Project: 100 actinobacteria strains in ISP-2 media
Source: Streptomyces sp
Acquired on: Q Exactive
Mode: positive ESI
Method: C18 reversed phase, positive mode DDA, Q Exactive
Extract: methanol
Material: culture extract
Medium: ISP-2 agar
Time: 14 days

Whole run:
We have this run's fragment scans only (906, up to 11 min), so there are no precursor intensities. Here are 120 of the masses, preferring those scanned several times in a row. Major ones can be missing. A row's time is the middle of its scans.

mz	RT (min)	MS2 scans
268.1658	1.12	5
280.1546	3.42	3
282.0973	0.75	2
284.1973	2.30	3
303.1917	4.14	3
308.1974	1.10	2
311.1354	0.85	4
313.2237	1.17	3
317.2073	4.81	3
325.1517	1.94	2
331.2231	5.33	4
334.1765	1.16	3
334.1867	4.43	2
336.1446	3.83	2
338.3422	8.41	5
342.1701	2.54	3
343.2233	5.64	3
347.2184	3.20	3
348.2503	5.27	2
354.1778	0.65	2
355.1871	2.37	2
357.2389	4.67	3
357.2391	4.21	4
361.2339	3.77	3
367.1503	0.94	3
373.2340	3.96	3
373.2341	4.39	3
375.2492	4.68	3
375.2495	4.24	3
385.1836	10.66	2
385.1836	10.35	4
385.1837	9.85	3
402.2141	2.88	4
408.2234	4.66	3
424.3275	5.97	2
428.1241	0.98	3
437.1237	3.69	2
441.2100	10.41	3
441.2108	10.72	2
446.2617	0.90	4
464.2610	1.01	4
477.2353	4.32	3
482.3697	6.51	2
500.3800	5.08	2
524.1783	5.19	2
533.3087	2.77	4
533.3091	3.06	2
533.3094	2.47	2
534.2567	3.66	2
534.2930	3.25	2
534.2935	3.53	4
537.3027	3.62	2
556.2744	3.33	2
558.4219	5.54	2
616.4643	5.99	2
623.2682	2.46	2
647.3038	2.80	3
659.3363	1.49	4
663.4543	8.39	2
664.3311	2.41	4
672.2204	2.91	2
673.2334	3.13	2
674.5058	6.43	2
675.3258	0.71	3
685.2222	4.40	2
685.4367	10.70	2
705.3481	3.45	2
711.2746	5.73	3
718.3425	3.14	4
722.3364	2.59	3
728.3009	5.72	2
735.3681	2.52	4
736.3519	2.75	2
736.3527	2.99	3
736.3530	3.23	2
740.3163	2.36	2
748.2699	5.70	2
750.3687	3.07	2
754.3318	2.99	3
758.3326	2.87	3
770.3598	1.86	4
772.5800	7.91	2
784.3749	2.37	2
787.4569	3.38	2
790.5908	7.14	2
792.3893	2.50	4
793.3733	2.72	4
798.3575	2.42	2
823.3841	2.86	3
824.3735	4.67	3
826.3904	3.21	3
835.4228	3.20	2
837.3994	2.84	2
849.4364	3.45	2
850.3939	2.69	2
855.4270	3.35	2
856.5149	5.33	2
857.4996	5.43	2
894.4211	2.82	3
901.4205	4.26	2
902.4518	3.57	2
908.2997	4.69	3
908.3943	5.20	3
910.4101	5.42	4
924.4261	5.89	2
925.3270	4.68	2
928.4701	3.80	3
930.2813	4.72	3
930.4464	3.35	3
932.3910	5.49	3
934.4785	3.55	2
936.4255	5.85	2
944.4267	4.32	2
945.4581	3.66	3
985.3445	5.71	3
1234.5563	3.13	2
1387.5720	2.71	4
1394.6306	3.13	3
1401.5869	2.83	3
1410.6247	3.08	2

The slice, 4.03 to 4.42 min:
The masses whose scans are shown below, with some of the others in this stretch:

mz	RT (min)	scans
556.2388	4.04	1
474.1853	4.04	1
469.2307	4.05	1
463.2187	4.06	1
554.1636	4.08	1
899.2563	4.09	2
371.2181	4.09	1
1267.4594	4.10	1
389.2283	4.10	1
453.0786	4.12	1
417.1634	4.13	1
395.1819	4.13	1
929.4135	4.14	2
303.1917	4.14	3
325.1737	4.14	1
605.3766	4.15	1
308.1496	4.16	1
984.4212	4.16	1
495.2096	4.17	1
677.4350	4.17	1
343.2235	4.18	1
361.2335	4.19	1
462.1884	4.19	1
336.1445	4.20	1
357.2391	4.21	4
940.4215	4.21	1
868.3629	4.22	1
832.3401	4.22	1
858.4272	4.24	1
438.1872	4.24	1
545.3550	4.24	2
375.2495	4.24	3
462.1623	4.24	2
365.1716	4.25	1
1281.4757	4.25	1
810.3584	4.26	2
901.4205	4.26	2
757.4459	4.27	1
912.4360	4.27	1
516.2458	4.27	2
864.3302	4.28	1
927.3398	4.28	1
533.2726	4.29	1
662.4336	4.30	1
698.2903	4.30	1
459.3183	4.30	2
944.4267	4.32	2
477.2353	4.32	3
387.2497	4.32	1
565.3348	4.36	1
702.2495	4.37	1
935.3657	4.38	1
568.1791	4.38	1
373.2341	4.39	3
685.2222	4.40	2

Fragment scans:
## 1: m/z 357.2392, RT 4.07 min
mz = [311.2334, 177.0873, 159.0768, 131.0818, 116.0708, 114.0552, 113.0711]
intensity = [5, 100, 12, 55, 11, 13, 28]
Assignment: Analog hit: 3-hydroxylauroyl threonine | CCCCCCCCCC(O)CC(=O)NC(C(=O)O)C(C)O | [M+H-H2O]+ | delta +57.0215 | +C2H3NO. (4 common, 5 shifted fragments) Ion formula C18H33N2O5+. The formula is firmer than the structure.
Peak assignments:
  m/z 113.0711 C5H9N2O+
  m/z 116.0708 C5H10NO2+
  m/z 131.0818 C5H11N2O2+
  m/z 159.0768 C6H11N2O3+
  m/z 177.0873 C6H13N2O4+
  m/z 311.2334 C17H31N2O3+ loss of CH2O2

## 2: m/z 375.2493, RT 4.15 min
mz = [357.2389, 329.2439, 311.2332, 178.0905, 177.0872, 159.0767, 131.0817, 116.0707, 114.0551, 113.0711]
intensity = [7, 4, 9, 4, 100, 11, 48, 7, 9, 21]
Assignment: Composition C18H35N2O6+; not identified further. (p = 1.00).
Peak assignments:
  m/z 113.0711 C5H9N2O+
  m/z 114.0551 C5H8NO2+
  m/z 116.0707 C5H10NO2+
  m/z 131.0817 C5H11N2O2+
  m/z 159.0767 C6H11N2O3+
  m/z 177.0872 C6H13N2O4+
  m/z 311.2332 C17H31N2O3+ loss of CH2O2 + H2O
  m/z 329.2439 C17H33N2O4+ loss of CH2O2
  m/z 357.2389 C18H33N2O5+ loss of H2O

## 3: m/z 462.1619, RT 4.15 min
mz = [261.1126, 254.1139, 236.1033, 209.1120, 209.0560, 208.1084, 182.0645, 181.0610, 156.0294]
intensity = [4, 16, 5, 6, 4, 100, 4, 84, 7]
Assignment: Unassigned.

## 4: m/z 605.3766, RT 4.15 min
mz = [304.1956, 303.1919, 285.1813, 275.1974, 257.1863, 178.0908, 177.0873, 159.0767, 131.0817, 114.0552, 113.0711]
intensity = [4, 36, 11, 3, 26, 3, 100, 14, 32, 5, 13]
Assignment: Best ion formula, uncertain: C28H53N4O10+. (p = 0.73).
Peak assignments:
  m/z 113.0711 C5H9N2O+
  m/z 114.0552 C5H8NO2+
  m/z 131.0817 C5H11N2O2+
  m/z 159.0767 C6H11N2O3+
  m/z 177.0873 C6H13N2O4+
  m/z 257.1863 C13H25N2O3+
  m/z 285.1813 C14H25N2O4+
  m/z 303.1919 C14H27N2O5+

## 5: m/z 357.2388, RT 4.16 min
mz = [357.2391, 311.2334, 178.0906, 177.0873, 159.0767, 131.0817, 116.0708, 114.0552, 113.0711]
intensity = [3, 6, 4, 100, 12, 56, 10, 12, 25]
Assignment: Level 3: related to the [M+H-H2O]+ ion of 3-hydroxylauroyl threonine, CCCCCCCCCC(O)CC(=O)NC(C(=O)O)C(C)O, with +C2H3NO (+57.0215 Da). 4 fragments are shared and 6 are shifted. That gives C18H33N2O5+. The link is tentative.
Peak assignments:
  m/z 113.0711 C5H9N2O+
  m/z 116.0708 C5H10NO2+
  m/z 131.0817 C5H11N2O2+
  m/z 159.0767 C6H11N2O3+
  m/z 177.0873 C6H13N2O4+
  m/z 311.2334 C17H31N2O3+ loss of CH2O2
  m/z 357.2391 C18H33N2O5+ precursor

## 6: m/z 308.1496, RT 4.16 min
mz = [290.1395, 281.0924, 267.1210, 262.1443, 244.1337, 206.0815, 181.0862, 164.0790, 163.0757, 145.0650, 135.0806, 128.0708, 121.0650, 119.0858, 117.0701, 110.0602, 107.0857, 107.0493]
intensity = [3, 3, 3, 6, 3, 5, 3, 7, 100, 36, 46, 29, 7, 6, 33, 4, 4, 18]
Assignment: C16H22NO5+; most likely C16H21NO5 as [M+H]+. No structure assigned. (p = 0.90).
Peak assignments:
  m/z 107.0493 C7H7O+
  m/z 110.0602 C6H8NO+
  m/z 117.0701 C9H9+
  m/z 119.0858 C9H11+
  m/z 121.0650 C8H9O+
  m/z 128.0708 C6H10NO2+
  m/z 135.0806 C9H11O+
  m/z 145.0650 C10H9O+
  m/z 163.0757 C10H11O2+
  m/z 206.0815 C11H12NO3+
  m/z 262.1443 C15H20NO3+ loss of CH2O2

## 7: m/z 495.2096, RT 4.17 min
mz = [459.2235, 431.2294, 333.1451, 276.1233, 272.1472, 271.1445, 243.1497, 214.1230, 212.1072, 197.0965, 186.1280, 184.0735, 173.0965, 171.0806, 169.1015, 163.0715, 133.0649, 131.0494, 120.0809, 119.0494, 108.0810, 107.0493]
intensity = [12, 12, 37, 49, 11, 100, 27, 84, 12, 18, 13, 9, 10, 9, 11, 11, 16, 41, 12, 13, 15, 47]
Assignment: Best ion formula, uncertain: C25H32N2NaO7+. This ion alone may not settle the call. (p = 0.57).
Peak assignments:
  m/z 107.0493 C7H7O+
  m/z 108.0810 C7H10N+
  m/z 119.0494 C8H7O+
  m/z 120.0809 C8H10N+
  m/z 131.0494 C9H7O+
  m/z 133.0649 C9H9O+
  m/z 163.0715 C5H11N2O4+
  m/z 169.1015 C13H13+
  m/z 171.0806 C12H11O+
  m/z 173.0965 C12H13O+
  m/z 186.1280 C13H16N+
  m/z 197.0965 C14H13O+
  m/z 212.1072 C14H14NO+
  m/z 214.1230 C14H16NO+
  m/z 243.1497 C15H19N2O+
  m/z 276.1233 C15H18NO4+

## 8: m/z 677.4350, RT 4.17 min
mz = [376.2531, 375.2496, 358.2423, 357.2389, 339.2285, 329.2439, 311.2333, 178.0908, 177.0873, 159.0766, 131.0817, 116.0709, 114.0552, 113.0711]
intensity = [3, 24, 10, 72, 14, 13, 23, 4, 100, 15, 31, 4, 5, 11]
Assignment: Fragments with one fitting formula: 159.0766 C6H11N2O3+, 131.0817 C5H11N2O2+, 114.0552 C5H8NO2+, 113.0711 C5H9N2O+.

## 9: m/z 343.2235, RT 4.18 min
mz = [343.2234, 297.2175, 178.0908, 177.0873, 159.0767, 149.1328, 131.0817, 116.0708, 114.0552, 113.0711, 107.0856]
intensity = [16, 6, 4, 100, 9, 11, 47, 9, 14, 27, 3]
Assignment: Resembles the [M+H]+ spectrum of FA 11:1 amide of glutamic acid (m/z 314.1962); the precursor differs by +CH3N. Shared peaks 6, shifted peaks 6. Likely C17H30N2O5, observed as [M+H]+. The link is tentative.
Peak assignments:
  m/z 107.0856 C8H11+
  m/z 113.0711 C5H9N2O+
  m/z 114.0552 C5H8NO2+
  m/z 131.0817 C5H11N2O2+
  m/z 149.1328 C11H17+
  m/z 159.0767 C6H11N2O3+
  m/z 177.0873 C6H13N2O4+
  m/z 297.2175 C16H29N2O3+ loss of CH2O2
  m/z 343.2234 C17H31N2O5+ precursor

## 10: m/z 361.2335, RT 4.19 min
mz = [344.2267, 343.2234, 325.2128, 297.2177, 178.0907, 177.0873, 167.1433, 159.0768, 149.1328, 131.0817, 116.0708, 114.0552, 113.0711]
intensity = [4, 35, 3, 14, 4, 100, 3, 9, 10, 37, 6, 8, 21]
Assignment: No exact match. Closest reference: 3-hydroxyundecanoyl glutamic acid, CCCCCCCCC(O)CC(=O)NC(CCC(=O)O)C(=O)O ([M+H]+ 332.2068), shifted by +29.0265 (+CH3N). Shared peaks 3, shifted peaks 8. Formula C17H32N2O6, [M+H]+. The scaffold is a hypothesis.
Peak assignments:
  m/z 113.0711 C5H9N2O+
  m/z 114.0552 C5H8NO2+
  m/z 131.0817 C5H11N2O2+
  m/z 149.1328 C11H17+
  m/z 159.0768 C6H11N2O3+
  m/z 167.1433 C11H19O+
  m/z 177.0873 C6H13N2O4+
  m/z 325.2128 C17H29N2O4+ loss of 2 H2O
  m/z 343.2234 C17H31N2O5+ loss of H2O

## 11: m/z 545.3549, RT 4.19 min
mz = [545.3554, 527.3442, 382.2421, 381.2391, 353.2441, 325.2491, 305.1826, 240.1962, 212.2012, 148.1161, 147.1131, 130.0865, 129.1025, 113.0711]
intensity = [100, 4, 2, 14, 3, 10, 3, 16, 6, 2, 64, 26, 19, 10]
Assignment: Formula candidates: C26H49N4O8+ 0.50. If right, neutral C26H48N4O8, [M+H]+. Under C26H49N4O8+: fragments: 527.3442 C26H47N4O7+, 381.2391 C20H33N2O5+, 353.2441 C19H33N2O4+, 325.2491 C18H33N2O3+, 305.1826 C12H25N4O5+, 240.1962 C14H26NO2+, 212.2012 C13H26NO+, 147.1131 C6H15N2O2+, 130.0865 C6H12NO2+, 129.1025 C6H13N2O+, 113.0711 C5H9N2O+.

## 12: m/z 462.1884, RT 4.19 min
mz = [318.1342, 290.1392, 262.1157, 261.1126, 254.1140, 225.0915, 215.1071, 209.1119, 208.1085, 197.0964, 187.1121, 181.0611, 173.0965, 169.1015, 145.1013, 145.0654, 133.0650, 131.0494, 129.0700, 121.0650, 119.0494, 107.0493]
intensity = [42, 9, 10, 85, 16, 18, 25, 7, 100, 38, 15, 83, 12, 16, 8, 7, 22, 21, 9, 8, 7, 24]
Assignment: Formula candidates: C22H28N3O8+ 0.08. Fragments with one fitting formula: 169.1015 C13H13+, 145.1013 C11H13+, 129.0700 C10H9+, 121.0650 C8H9O+, 107.0493 C7H7O+.

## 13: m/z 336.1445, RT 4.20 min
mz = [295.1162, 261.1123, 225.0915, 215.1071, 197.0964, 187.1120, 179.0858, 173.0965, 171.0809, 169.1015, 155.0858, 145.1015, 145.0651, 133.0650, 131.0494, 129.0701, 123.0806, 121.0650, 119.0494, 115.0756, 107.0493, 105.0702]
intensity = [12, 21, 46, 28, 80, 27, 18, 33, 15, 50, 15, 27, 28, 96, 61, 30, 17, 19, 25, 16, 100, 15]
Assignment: Best ion formula, uncertain: C17H22NO6+. (p = 0.81).
Peak assignments:
  m/z 105.0702 C8H9+
  m/z 107.0493 C7H7O+
  m/z 115.0756 C6H11O2+
  m/z 119.0494 C8H7O+
  m/z 121.0650 C8H9O+
  m/z 123.0806 C8H11O+
  m/z 129.0701 C10H9+
  m/z 131.0494 C9H7O+
  m/z 133.0650 C9H9O+
  m/z 145.0651 C10H9O+
  m/z 145.1015 C11H13+
  m/z 155.0858 C12H11+
  m/z 169.1015 C13H13+
  m/z 171.0809 C12H11O+
  m/z 173.0965 C12H13O+
  m/z 179.0858 C14H11+
  m/z 187.1120 C13H15O+
  m/z 197.0964 C14H13O+
  m/z 215.1071 C14H15O2+
  m/z 225.0915 C15H13O2+
  m/z 261.1123 C15H17O4+ loss of C2H5NO2
  m/z 295.1162 C15H19O6+ loss of C2H3N

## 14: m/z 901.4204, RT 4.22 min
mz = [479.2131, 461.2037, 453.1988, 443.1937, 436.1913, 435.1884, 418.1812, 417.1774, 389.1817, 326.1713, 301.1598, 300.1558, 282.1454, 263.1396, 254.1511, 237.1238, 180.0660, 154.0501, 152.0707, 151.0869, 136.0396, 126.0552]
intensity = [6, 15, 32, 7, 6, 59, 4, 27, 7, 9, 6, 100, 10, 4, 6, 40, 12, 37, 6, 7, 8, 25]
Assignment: Fragments with one fitting formula: 154.0501 C7H8NO3+, 152.0707 C8H10NO2+, 151.0869 C8H11N2O+, 126.0552 C6H8NO2+.

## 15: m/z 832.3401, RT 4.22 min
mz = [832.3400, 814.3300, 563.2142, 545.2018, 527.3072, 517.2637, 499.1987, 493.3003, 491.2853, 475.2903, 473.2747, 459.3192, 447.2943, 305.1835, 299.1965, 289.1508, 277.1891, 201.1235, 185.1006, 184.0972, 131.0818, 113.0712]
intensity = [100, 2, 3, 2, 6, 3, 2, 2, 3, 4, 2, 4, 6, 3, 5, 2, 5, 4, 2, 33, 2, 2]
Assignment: Fragments with one fitting formula: 131.0818 C5H11N2O2+, 113.0712 C5H9N2O+.

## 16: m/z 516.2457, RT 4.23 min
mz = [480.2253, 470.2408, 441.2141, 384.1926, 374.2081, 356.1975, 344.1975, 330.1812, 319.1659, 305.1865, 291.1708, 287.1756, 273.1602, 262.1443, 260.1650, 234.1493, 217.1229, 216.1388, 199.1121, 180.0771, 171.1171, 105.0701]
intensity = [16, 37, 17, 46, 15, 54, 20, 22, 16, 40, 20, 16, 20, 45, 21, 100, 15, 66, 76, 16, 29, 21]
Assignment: Mass differences fit 2 H2O to 480.2253, CH2O2 to 470.2408, C2H5NO2 to 441.2141. Fragments with one fitting formula: 171.1171 C13H15+, 105.0701 C8H9+.

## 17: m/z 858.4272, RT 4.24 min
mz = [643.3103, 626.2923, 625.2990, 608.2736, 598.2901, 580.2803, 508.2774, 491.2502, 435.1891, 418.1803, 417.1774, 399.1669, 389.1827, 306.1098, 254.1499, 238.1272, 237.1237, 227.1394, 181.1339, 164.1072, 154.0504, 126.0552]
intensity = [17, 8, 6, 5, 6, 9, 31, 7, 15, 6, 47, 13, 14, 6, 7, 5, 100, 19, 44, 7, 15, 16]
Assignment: Fragments with one fitting formula: 164.1072 C10H14NO+, 154.0504 C7H8NO3+, 126.0552 C6H8NO2+.

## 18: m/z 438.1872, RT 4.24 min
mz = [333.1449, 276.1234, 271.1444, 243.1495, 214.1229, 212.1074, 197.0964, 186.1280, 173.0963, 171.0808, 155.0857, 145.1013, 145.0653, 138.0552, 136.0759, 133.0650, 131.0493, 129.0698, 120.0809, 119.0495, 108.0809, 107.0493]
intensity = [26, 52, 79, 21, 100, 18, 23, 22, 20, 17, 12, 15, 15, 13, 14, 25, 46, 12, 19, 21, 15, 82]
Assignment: Formula candidates: C20H28N3O8+ 0.41. Fragments with one fitting formula: 155.0857 C12H11+, 145.1013 C11H13+, 138.0552 C7H8NO2+, 136.0759 C8H10NO+, 129.0698 C10H9+, 120.0809 C8H10N+, 108.0809 C7H10N+, 107.0493 C7H7O+. Possible markers: 120.0809 (phenylalanine immonium).

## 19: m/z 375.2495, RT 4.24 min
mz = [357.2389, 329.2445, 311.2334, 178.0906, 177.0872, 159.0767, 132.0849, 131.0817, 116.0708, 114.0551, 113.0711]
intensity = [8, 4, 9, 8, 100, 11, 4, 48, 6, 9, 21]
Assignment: C18H35N2O6+; most likely C18H34N2O6 as [M+H]+. No structure assigned. (p = 0.99). Class: Carboxylic acids and derivatives.
Peak assignments:
  m/z 113.0711 C5H9N2O+
  m/z 114.0551 C5H8NO2+
  m/z 116.0708 C5H10NO2+
  m/z 131.0817 C5H11N2O2+
  m/z 159.0767 C6H11N2O3+
  m/z 177.0872 C6H13N2O4+
  m/z 311.2334 C17H31N2O3+ loss of CH2O2 + H2O
  m/z 357.2389 C18H33N2O5+ loss of H2O

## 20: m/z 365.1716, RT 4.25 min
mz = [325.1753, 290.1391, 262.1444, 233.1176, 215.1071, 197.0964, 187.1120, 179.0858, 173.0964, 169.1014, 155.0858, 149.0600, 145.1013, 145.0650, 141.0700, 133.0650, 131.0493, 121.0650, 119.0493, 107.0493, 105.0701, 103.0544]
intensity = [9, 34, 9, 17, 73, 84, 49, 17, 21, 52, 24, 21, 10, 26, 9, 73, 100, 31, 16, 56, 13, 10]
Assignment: Formula candidates: C16H30O7P+ 0.56; C18H25N2O6+ 0.24. If right, neutral C16H29O7P, [M+H]+. Under C16H30O7P+: fragments: 233.1176 C14H17O3+, 215.1071 C14H15O2+, 197.0964 C14H13O+, 187.1120 C13H15O+, 179.0858 C14H11+, 173.0964 C12H13O+, 169.1014 C13H13+, 155.0858 C12H11+, 149.0600 C9H9O2+, 145.1013 C11H13+, 145.0650 C10H9O+, 141.0700 C11H9+, 133.0650 C9H9O+, 131.0493 C9H7O+, 121.0650 C8H9O+, 119.0493 C8H7O+, 107.0493 C7H7O+, 105.0701 C8H9+, 103.0544 C8H7+.

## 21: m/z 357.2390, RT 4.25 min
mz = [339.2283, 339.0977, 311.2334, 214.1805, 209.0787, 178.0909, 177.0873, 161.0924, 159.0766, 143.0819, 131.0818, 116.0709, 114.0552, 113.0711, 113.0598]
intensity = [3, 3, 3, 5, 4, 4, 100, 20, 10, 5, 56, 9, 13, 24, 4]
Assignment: Comes out with scan 19, and the two masses fit one molecule, C18H34N2O6, as [M+H]+ there and [M+H-H2O]+ here. So this ion is probably C18H33N2O5+.
Peak assignments:
  m/z 113.0598 C6H9O2+
  m/z 113.0711 C5H9N2O+
  m/z 114.0552 C5H8NO2+
  m/z 116.0709 C5H10NO2+
  m/z 131.0818 C5H11N2O2+
  m/z 143.0819 C6H11N2O2+
  m/z 159.0766 C6H11N2O3+
  m/z 161.0924 C6H13N2O3+
  m/z 177.0873 C6H13N2O4+
  m/z 214.1805 C12H24NO2+

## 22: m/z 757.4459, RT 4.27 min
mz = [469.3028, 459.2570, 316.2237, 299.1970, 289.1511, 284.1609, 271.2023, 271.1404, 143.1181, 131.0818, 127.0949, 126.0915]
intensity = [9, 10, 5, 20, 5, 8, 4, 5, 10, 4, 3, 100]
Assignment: Fragments with one fitting formula: 143.1181 C7H15N2O+, 126.0915 C7H12NO+.

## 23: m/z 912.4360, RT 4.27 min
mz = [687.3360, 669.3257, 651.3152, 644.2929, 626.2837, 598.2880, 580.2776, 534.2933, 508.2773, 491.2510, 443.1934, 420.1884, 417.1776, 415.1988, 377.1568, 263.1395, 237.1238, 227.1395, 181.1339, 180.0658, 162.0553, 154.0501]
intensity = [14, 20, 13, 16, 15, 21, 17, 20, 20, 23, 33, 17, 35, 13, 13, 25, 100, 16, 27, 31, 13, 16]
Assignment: Fragments with one fitting formula: 154.0501 C7H8NO3+.

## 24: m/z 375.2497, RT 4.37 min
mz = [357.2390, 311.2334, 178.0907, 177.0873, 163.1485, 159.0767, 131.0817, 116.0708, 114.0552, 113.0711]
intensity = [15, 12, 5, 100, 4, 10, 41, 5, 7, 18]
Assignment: Level 3: related to the [M+H]+ ion of 3-hydroxylauroyl threonine, CCCCCCCCCC(O)CC(=O)NC(C(=O)O)C(C)O, with +C2H3NO (+57.0215 Da). 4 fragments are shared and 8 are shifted. So [M+H]+ of C18H34N2O6. The formula is firmer than the structure.
Peak assignments:
  m/z 113.0711 C5H9N2O+
  m/z 131.0817 C5H11N2O2+
  m/z 159.0767 C6H11N2O3+
  m/z 163.1485 C12H19+
  m/z 177.0873 C6H13N2O4+
  m/z 311.2334 C17H31N2O3+ loss of CH2O2 + H2O
  m/z 357.2390 C18H33N2O5+ loss of H2O

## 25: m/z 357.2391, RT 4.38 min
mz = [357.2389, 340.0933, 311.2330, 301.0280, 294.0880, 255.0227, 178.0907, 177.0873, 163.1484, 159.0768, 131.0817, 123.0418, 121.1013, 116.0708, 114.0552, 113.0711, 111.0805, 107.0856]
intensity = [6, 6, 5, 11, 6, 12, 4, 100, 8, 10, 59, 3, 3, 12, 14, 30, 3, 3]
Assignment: Comes out with scan 19, and the two masses fit one molecule, C18H34N2O6, as [M+H]+ there and [M+H-H2O]+ here. The ion is then C18H33N2O5+.
Peak assignments:
  m/z 113.0711 C5H9N2O+
  m/z 114.0552 C5H8NO2+
  m/z 116.0708 C5H10NO2+
  m/z 131.0817 C5H11N2O2+
  m/z 159.0768 C6H11N2O3+
  m/z 163.1484 C12H19+
  m/z 177.0873 C6H13N2O4+
  m/z 311.2330 C17H31N2O3+ loss of CH2O2
  m/z 357.2389 C18H33N2O5+ precursor

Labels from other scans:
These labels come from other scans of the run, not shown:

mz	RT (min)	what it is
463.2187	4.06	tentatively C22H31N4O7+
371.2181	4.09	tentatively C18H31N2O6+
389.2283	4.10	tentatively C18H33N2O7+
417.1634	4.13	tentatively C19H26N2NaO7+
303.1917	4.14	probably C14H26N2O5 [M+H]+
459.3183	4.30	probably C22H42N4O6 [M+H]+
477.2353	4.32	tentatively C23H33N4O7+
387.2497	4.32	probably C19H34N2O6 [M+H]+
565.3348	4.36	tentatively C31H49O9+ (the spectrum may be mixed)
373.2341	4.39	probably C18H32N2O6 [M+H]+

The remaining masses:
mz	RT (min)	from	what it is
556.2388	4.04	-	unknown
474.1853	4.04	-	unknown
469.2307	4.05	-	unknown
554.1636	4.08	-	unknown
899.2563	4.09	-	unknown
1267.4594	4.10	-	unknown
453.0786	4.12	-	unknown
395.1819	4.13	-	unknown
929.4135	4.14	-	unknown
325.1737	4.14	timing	probably [M+Na]+ of the molecule that gives 303.1917 (C14H26N2O5)
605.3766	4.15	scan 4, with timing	probably [2M+H]+ of the molecule that gives 303.1917 (C14H26N2O5)
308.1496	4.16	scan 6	probably C16H21NO5 [M+H]+
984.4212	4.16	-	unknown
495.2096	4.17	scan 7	tentatively C25H32N2NaO7+
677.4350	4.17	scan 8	unknown
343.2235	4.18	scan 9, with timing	probably [M+H-H2O]+ of the molecule that gives 361.2335 (C17H32N2O6)
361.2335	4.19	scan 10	probably C17H32N2O6 [M+H]+
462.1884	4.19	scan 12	unknown
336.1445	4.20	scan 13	tentatively C17H22NO6+
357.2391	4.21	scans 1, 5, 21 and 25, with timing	probably [M+H-H2O]+ of the molecule that gives 375.2495 (C18H34N2O6)
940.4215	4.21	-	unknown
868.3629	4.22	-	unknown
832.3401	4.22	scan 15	unknown
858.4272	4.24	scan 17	unknown
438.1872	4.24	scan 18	unknown
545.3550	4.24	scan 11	unknown
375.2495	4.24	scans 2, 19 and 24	probably C18H34N2O6 [M+H]+
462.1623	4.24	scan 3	unknown
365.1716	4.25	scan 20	unknown
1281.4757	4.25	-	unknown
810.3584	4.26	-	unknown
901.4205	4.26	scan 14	unknown
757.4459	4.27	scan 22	unknown
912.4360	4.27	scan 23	unknown
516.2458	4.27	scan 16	unknown
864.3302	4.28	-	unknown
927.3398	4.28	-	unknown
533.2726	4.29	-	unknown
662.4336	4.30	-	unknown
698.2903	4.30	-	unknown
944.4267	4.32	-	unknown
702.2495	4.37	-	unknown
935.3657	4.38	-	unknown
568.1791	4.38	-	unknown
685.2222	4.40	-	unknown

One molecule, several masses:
- At 4.14 min, 3 masses probably come from one molecule, C14H26N2O5: 303.1917 [M+H]+, 325.1737 [M+Na]+ and 605.3766 [2M+H]+.
- At 4.19 min, 2 masses probably come from one molecule, C17H32N2O6: 361.2335 [M+H]+ and 343.2235 [M+H-H2O]+.
- At 4.24 min, 2 masses probably come from one molecule, C18H34N2O6: 375.2495 [M+H]+ and 357.2391 [M+H-H2O]+.